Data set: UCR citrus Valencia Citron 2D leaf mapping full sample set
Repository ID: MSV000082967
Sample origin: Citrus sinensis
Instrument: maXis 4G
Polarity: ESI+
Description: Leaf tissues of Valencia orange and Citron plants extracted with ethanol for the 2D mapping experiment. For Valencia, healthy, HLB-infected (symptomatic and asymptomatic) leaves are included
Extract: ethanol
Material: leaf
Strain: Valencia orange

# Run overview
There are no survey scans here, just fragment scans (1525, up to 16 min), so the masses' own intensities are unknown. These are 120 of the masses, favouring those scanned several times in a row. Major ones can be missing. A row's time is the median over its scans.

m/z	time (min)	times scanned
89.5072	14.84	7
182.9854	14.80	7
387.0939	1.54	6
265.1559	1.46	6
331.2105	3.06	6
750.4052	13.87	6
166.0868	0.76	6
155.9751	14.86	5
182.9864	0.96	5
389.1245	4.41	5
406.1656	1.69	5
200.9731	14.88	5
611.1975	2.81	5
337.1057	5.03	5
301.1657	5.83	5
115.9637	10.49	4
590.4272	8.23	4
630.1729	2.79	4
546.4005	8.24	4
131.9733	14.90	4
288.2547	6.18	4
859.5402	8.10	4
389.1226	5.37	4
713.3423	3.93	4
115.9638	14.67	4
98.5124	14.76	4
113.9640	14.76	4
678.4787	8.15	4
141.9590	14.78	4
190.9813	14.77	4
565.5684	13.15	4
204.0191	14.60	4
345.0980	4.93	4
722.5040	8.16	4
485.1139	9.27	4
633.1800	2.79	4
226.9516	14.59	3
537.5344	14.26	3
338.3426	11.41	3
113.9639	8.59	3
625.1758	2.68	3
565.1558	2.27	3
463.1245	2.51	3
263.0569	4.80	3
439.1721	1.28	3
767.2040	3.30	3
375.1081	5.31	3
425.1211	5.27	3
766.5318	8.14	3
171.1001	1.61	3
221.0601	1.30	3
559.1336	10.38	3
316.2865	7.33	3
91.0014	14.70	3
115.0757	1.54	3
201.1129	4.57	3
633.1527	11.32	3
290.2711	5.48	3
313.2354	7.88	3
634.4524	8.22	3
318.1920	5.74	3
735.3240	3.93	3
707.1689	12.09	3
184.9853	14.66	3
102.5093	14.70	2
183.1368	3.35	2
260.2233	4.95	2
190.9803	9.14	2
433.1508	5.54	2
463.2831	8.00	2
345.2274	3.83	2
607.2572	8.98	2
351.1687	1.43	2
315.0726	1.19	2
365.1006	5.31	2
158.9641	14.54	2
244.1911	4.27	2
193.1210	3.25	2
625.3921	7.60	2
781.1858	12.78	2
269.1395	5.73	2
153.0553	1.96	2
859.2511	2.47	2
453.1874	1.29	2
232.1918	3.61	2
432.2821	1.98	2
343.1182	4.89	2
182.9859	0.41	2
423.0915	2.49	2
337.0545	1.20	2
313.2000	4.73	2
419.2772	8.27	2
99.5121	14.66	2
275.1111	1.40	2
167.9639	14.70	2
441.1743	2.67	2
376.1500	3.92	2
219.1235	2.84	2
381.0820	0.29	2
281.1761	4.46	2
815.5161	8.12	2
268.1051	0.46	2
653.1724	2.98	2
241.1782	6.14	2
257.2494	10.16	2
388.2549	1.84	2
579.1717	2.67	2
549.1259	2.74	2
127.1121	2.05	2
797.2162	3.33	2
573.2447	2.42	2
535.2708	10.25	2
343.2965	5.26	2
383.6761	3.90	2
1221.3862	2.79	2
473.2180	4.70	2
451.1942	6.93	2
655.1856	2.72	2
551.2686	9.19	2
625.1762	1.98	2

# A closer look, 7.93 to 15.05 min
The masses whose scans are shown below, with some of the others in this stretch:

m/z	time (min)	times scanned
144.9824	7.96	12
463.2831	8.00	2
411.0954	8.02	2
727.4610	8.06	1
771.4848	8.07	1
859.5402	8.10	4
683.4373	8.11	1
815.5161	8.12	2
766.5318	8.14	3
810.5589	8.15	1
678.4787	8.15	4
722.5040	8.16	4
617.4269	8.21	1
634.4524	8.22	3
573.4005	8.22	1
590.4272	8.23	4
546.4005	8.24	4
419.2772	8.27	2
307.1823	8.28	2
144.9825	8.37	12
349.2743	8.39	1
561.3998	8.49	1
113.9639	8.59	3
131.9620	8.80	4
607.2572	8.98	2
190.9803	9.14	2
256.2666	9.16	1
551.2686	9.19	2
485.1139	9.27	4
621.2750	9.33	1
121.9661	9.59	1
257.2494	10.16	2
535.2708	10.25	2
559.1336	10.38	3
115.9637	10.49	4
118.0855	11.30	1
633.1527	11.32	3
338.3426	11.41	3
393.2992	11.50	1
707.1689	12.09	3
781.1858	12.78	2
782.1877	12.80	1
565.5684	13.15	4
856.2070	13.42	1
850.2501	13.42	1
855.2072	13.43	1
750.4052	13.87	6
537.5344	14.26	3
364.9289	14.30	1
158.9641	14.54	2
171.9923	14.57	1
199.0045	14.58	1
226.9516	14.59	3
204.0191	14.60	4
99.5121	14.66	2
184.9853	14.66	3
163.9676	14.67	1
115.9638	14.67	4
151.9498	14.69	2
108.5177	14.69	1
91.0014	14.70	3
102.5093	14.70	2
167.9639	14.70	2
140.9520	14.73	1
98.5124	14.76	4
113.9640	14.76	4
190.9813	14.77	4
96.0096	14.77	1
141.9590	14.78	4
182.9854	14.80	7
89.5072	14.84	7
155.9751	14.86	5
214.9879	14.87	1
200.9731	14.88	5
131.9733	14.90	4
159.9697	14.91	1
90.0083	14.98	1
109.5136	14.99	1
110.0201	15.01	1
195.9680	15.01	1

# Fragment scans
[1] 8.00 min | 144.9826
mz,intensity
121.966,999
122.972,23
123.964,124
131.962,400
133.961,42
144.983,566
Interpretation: Likely inorganic or metal-containing ion. Estimated probability 0.80.

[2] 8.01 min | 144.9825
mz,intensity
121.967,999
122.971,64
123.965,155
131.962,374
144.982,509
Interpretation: Likely inorganic or metal-containing ion. Estimated probability 0.80.

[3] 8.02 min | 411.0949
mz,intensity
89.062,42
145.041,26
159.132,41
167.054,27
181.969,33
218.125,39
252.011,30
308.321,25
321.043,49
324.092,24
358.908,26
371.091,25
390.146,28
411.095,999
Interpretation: Tentative composition C22H16N2NaO5+. This scan alone may not settle the call.

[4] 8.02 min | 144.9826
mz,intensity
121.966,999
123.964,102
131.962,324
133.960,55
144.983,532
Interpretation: Tentative composition C5H2N2NaS+. This scan alone may not settle the call. Much of the strong signal is not assigned to this ion.

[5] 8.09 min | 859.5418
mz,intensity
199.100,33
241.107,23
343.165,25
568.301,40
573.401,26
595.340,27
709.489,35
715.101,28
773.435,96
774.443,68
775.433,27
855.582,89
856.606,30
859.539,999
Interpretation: No confident match or formula.

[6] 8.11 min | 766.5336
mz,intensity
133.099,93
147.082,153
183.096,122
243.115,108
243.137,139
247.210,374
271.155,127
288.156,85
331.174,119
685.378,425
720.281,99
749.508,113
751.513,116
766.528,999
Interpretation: Tentative composition C39H76NO13+. This scan alone may not settle the call.

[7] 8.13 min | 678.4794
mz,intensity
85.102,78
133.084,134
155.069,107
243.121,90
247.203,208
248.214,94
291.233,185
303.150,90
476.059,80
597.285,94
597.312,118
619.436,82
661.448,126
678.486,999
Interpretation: Neutral losses: NH3 to 661.448.

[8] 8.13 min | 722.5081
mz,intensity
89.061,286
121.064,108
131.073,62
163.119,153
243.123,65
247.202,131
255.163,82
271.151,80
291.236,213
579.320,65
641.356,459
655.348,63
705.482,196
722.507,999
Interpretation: The ion is C37H72NO12+. This scan alone may not settle the call.

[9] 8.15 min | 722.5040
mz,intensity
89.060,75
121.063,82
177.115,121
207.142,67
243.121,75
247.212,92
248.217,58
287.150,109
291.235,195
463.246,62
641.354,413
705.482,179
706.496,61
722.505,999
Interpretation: Tentative composition C37H72NO12+.

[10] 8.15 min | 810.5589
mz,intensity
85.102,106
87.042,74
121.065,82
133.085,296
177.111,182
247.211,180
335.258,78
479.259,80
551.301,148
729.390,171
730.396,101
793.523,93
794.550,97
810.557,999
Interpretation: Unassigned.

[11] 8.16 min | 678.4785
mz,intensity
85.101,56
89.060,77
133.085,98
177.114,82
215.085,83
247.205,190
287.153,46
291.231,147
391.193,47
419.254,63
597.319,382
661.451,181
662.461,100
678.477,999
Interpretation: Tentative composition C35H68NO11+. Estimated probability 0.76.
Annotated peaks: 85.101 = C6H13+; 89.060 = C4H9O2+; 133.085 = C6H13O3+; 215.085 = C17H11+; 247.205 = C17H27O+; 291.231 = C19H31O2+; 391.193 = C18H31O9+; 661.451 = C35H65O11+ (NH3 lost); 678.477 = precursor

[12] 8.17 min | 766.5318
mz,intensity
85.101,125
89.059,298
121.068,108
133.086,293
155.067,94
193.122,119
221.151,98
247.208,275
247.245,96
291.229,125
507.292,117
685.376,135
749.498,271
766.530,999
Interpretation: Tentative composition C39H76NO13+. Estimated probability 0.76.
Annotated peaks: 85.101 = C6H13+; 89.059 = C4H9O2+; 133.086 = C6H13O3+; 193.122 = C12H17O2+; 221.151 = C14H21O2+; 291.229 = C19H31O2+; 749.498 = C39H73O13+ (NH3 lost); 766.530 = precursor

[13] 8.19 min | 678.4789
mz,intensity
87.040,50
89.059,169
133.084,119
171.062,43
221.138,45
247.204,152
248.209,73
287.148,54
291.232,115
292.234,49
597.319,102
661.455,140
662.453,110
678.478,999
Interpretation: [M+NH4]+ of C35H64O11; a weak lead is CCCCCCCCCc1ccc(OCCOCCOCCOCCOCCOCCOCCOCCOCCOCCO)cc1 or something close to it. Estimated probability 0.50.
Annotated peaks: 89.059 = C4H9O2+; 221.138 = C10H21O5+; 247.204 = C17H27O+; 287.148 = C14H23O6+; 291.232 = C19H31O2+; 661.455 = C35H65O11+ (NH3 lost); 678.478 = precursor
Possible structures for C35H64O11 [M+NH4]+ (probability): CCCCCCCCCc1ccc(OCCOCCOCCOCCOCCOCCOCCOCCOCCOCCO)cc1: 40%; CCCCCCCCCc1ccccc1OCCOCCOCCOCCOCCOCCOCCOCCOCCOCCO: 7%; none of these: 53%

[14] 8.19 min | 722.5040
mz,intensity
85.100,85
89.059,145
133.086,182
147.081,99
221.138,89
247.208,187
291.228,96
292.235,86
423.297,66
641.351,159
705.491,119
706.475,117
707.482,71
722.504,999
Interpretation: Tentative composition C37H72NO12+. This scan alone may not settle the call.

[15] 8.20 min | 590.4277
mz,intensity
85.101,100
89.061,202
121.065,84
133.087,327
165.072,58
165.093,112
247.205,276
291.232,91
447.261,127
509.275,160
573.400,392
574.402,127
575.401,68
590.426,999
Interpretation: Likely CCCCCCCCCc1ccc(OCCOCCOCCOCCOCCOCCOCCOCCO)cc1 (C31H56O9, [M+NH4]+). Estimated probability 0.70.
Annotated peaks: 85.101 = C6H13+ (piece *CCCCCC); 121.065 = C8H9O+; 247.205 = C17H27O+ (piece *CCOc1ccc(CCCCCCCCC)cc1); 291.232 = C19H31O2+ (piece *CCOCCOc1ccc(CCCCCCCCC)cc1); 447.261 = C22H39O9+ (piece *c1ccc(OCCOCCOCCOCCOCCOCCOCCOCCO)cc1); 573.400 = C31H57O9+ (NH3 lost); 590.426 = precursor
Possible structures for C31H56O9 [M+NH4]+ (probability): CCCCCCCCCc1ccc(OCCOCCOCCOCCOCCOCCOCCOCCO)cc1: 70%; none of these: 30%

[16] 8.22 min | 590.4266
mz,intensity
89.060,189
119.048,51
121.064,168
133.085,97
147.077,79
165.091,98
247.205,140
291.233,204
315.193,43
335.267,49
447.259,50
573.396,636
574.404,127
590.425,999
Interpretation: Tentatively CCCCCCCCCc1ccc(OCCOCCOCCOCCOCCOCCOCCOCCO)cc1 (C31H56O9, [M+NH4]+). Estimated probability 0.68. Class: Phenol ethers.
Annotated peaks: 119.048 = C8H7O+; 121.064 = C8H9O+; 165.091 = C10H13O2+; 247.205 = C17H27O+; 291.233 = C19H31O2+; 315.193 = C20H27O3+; 447.259 = C22H39O9+ (C9H21N lost); 573.396 = C31H57O9+ (NH3 lost); 590.425 = precursor
Possible structures for C31H56O9 [M+NH4]+ (probability): CCCCCCCCCc1ccc(OCCOCCOCCOCCOCCOCCOCCOCCO)cc1: 68%; none of these: 32%

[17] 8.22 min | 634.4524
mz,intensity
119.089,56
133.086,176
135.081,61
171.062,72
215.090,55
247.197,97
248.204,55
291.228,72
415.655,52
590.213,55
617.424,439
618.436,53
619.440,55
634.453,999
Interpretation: Likely Nonoxynol-9, CCCCCCCCCc1ccc(OCCOCCOCCOCCOCCOCCOCCOCCOCCO)cc1 (C33H60O10, [M+NH4]+). This scan alone may not settle the call. Estimated probability 0.73.
Annotated peaks: 133.086 = C6H13O3+ (piece *CCOCCOCCO); 135.081 = C9H11O+; 215.090 = C10H15O5+; 617.424 = C33H61O10+ (NH3 lost); 634.453 = precursor
Possible structures for C33H60O10 [M+NH4]+ (probability): Nonoxynol-9, CCCCCCCCCc1ccc(OCCOCCOCCOCCOCCOCCOCCOCCOCCO)cc1: 73%; CCC(C)CCC(CC)c1ccc(OCCOCCOCCOCCOCCOCCOCCOCCOCCO)cc1: 6%; CCC(C)CC(C)(CC)c1ccc(OCCOCCOCCOCCOCCOCCOCCOCCOCCO)cc1: 3%; CCCCCCCCCc1ccccc1OCCOCCOCCOCCOCCOCCOCCOCCOCCO: 3%; none of these: 15%

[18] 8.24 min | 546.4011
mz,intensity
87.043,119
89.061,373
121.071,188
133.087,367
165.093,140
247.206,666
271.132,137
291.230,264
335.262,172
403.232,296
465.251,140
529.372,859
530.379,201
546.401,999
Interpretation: Likely formula C29H52O8 ([M+NH4]+, ion C29H56NO8+). Estimated probability 0.76.
Annotated peaks: 87.043 = C4H7O2+; 247.206 = C17H27O+; 271.132 = C17H19O3+; 291.230 = C19H31O2+; 403.232 = C20H35O8+ (C9H21N lost); 529.372 = C29H53O8+ (NH3 lost); 546.401 = precursor
Possible structures for C29H52O8 [M+NH4]+ (probability): CCCCCCCCCc1ccc(OCCOCCOCCOCCOCCOCCOCCO)cc1: 44%; CCCCCCCCCc1ccccc1OCCOCCOCCOCCOCCOCCOCCO: 4%; none of these: 52%

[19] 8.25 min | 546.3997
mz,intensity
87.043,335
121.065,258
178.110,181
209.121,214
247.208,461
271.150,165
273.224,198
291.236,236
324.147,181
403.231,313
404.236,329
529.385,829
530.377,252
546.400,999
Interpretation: Tentative composition C29H56NO8+. This scan alone may not settle the call. Much of the strong signal is not assigned to this ion.

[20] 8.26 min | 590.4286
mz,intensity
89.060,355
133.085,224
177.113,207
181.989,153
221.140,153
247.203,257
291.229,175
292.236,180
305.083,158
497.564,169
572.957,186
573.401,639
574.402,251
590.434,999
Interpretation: Neutral losses: NH3 to 573.401.

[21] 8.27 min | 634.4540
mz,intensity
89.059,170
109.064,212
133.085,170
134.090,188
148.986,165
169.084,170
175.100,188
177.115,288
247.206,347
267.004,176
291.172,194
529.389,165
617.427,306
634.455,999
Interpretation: Tentative composition C33H64NO10+.

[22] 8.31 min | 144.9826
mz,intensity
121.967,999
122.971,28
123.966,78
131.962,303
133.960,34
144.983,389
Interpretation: Tentative composition C5H2N2NaS+. This scan alone may not settle the call. Much of the strong signal is not assigned to this ion.

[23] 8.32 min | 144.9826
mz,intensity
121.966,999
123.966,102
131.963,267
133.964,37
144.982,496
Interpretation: Tentative composition C5H2N2NaS+. This scan alone may not settle the call. Much of the strong signal is not assigned to this ion.

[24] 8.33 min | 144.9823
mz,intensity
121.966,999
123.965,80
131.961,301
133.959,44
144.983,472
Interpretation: Likely inorganic or metal-containing ion. Estimated probability 0.80.

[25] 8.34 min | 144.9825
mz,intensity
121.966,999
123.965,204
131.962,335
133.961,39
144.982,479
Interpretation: Tentative composition C5H2N2NaS+. This scan alone may not settle the call. Much of the strong signal is not assigned to this ion.

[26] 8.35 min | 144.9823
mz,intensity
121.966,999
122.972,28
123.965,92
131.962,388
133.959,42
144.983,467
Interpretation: Likely inorganic or metal-containing ion. Estimated probability 0.80.

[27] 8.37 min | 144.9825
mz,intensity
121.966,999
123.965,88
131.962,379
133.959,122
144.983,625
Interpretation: Likely inorganic or metal-containing ion. Estimated probability 0.80.

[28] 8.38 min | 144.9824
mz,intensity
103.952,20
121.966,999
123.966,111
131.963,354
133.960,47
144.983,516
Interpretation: Likely inorganic or metal-containing ion. Estimated probability 0.80.

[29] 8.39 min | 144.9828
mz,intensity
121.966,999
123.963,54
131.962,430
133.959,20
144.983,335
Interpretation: Tentative composition C5H2N2NaS+. This scan alone may not settle the call. Much of the strong signal is not assigned to this ion.

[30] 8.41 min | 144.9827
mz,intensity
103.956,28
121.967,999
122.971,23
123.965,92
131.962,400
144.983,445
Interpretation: Likely inorganic or metal-containing ion. Estimated probability 0.80.

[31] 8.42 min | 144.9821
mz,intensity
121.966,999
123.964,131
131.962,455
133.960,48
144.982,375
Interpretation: Likely inorganic or metal-containing ion. Estimated probability 0.80.

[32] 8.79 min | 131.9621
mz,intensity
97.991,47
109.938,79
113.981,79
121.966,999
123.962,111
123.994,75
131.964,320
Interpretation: Likely inorganic or metal-containing ion. Estimated probability 0.80.

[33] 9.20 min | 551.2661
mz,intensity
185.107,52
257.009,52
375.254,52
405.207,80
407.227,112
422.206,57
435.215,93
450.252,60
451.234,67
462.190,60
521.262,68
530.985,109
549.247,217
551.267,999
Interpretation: Neutral losses: C6H10O4 to 405.207.

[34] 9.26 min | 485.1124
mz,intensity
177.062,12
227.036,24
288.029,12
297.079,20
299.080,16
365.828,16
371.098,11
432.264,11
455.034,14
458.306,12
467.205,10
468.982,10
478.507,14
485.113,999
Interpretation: Tentative composition C23H21F3N2NaO3S+. This ion alone may not settle the call.

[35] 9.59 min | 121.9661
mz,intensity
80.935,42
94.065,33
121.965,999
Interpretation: Likely inorganic or metal-containing ion. This scan alone may not settle the call. Estimated probability 0.63.

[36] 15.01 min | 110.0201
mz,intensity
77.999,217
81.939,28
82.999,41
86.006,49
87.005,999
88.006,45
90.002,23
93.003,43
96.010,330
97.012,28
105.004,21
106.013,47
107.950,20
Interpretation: Likely inorganic or metal-containing ion. This scan alone may not settle the call. Estimated probability 0.79.

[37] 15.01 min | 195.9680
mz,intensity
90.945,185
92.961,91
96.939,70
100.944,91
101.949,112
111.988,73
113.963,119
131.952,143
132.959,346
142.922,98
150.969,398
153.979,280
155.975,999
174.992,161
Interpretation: Likely inorganic or metal-containing ion. This scan alone may not settle the call. Estimated probability 0.70.

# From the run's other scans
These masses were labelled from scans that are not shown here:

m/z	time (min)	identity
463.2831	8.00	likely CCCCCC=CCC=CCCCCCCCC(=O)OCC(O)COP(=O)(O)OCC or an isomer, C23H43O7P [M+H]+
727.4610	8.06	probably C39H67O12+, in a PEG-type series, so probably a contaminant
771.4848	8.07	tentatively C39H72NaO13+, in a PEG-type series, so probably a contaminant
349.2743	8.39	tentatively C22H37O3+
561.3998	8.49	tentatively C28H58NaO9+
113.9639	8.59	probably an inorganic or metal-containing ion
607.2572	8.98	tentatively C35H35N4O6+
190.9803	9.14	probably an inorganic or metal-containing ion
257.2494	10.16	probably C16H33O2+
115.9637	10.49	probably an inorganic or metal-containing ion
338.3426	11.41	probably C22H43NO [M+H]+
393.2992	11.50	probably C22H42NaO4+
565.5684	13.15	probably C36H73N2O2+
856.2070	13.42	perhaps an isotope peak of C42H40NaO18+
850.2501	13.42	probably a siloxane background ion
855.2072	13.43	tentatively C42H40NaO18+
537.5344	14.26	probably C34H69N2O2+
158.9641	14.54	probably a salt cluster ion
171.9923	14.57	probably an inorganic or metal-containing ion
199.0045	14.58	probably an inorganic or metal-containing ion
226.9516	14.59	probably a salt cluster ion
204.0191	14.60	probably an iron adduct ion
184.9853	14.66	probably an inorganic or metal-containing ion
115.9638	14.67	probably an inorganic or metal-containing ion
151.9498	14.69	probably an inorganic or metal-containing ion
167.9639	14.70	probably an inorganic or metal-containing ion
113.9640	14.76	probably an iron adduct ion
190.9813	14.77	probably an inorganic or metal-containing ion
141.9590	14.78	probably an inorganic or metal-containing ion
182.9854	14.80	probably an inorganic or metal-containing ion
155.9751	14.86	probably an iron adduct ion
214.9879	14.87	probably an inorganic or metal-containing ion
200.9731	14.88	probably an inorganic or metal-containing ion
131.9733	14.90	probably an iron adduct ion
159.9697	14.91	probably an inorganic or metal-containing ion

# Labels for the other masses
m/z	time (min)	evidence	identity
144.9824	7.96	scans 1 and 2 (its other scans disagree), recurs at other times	probably an inorganic or metal-containing ion (perhaps background, or a peak's tail)
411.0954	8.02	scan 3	tentatively C22H16N2NaO5+
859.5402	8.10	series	likely a PEG-type polymer or detergent, in a series 44.026 Da apart in neutral mass
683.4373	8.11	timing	probably [M+Na]+ of the molecule that gives 678.4787 (C35H64O11), usually a lab contaminant
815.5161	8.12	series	likely a PEG-type polymer or detergent, in a series 44.026 Da apart in neutral mass
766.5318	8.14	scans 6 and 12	tentatively C39H76NO13+, in a PEG-type series, so probably a contaminant
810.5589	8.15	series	likely a PEG-type polymer or detergent, in a series 44.026 Da apart in neutral mass
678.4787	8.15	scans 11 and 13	tentatively CCCCCCCCCc1ccc(OCCOCCOCCOCCOCCOCCOCCOCCOCCOCCO)cc1 or an isomer, C35H64O11 [M+NH4]+, usually a lab contaminant
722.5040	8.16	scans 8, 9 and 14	probably C37H72NO12+, in a PEG-type series, so probably a contaminant
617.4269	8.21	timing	probably [M+H]+ of the molecule that gives 634.4524 (likely Nonoxynol-9), usually a lab contaminant
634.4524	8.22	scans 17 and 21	likely Nonoxynol-9, C33H60O10 [M+NH4]+, usually a lab contaminant
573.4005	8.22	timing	probably [M+H]+ of the molecule that gives 590.4272 (likely CCCCCCCCCc1ccc(OCCOCCOCCOCCOCCOCCOCCOCCO)cc1), usually a lab contaminant
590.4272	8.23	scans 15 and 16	likely CCCCCCCCCc1ccc(OCCOCCOCCOCCOCCOCCOCCOCCO)cc1, C31H56O9 [M+NH4]+, usually a lab contaminant
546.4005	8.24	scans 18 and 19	probably C29H52O8 [M+NH4]+, in a PEG-type series, so probably a contaminant
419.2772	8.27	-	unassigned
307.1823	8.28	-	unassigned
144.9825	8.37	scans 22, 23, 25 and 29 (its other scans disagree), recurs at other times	tentatively C5H2N2NaS+ (the spectrum may be mixed) (perhaps background, or a peak's tail)
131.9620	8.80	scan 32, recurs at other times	probably an inorganic or metal-containing ion (perhaps background, or a peak's tail)
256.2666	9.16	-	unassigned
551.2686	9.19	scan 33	unassigned
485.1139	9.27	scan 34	tentatively C23H21F3N2NaO3S+
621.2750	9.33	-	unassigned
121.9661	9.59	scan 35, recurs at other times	probably an inorganic or metal-containing ion (perhaps background, or a peak's tail)
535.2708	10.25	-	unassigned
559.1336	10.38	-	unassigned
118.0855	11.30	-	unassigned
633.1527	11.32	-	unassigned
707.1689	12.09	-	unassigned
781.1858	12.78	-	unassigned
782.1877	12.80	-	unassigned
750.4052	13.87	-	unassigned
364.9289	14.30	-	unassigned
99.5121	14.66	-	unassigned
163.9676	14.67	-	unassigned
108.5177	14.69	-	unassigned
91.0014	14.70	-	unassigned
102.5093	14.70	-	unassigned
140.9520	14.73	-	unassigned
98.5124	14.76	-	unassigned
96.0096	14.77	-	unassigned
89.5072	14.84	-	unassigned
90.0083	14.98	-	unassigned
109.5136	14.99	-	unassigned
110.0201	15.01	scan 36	probably an inorganic or metal-containing ion
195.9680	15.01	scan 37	probably an inorganic or metal-containing ion

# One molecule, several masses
- At 8.15 min, 2 masses probably come from one molecule, tentatively CCCCCCCCCc1ccc(OCCOCCOCCOCCOCCOCCOCCOCCOCCOCCO)cc1 or an isomer (C35H64O11), usually a lab contaminant: 678.4787 [M+NH4]+ and 683.4373 [M+Na]+.
- At 8.22 min, 2 masses probably come from one molecule, likely Nonoxynol-9 (C33H60O10), usually a lab contaminant: 634.4524 [M+NH4]+ and 617.4269 [M+H]+.
- At 8.23 min, 2 masses probably come from one molecule, likely CCCCCCCCCc1ccc(OCCOCCOCCOCCOCCOCCOCCOCCO)cc1 (C31H56O9), usually a lab contaminant: 590.4272 [M+NH4]+ and 573.4005 [M+H]+.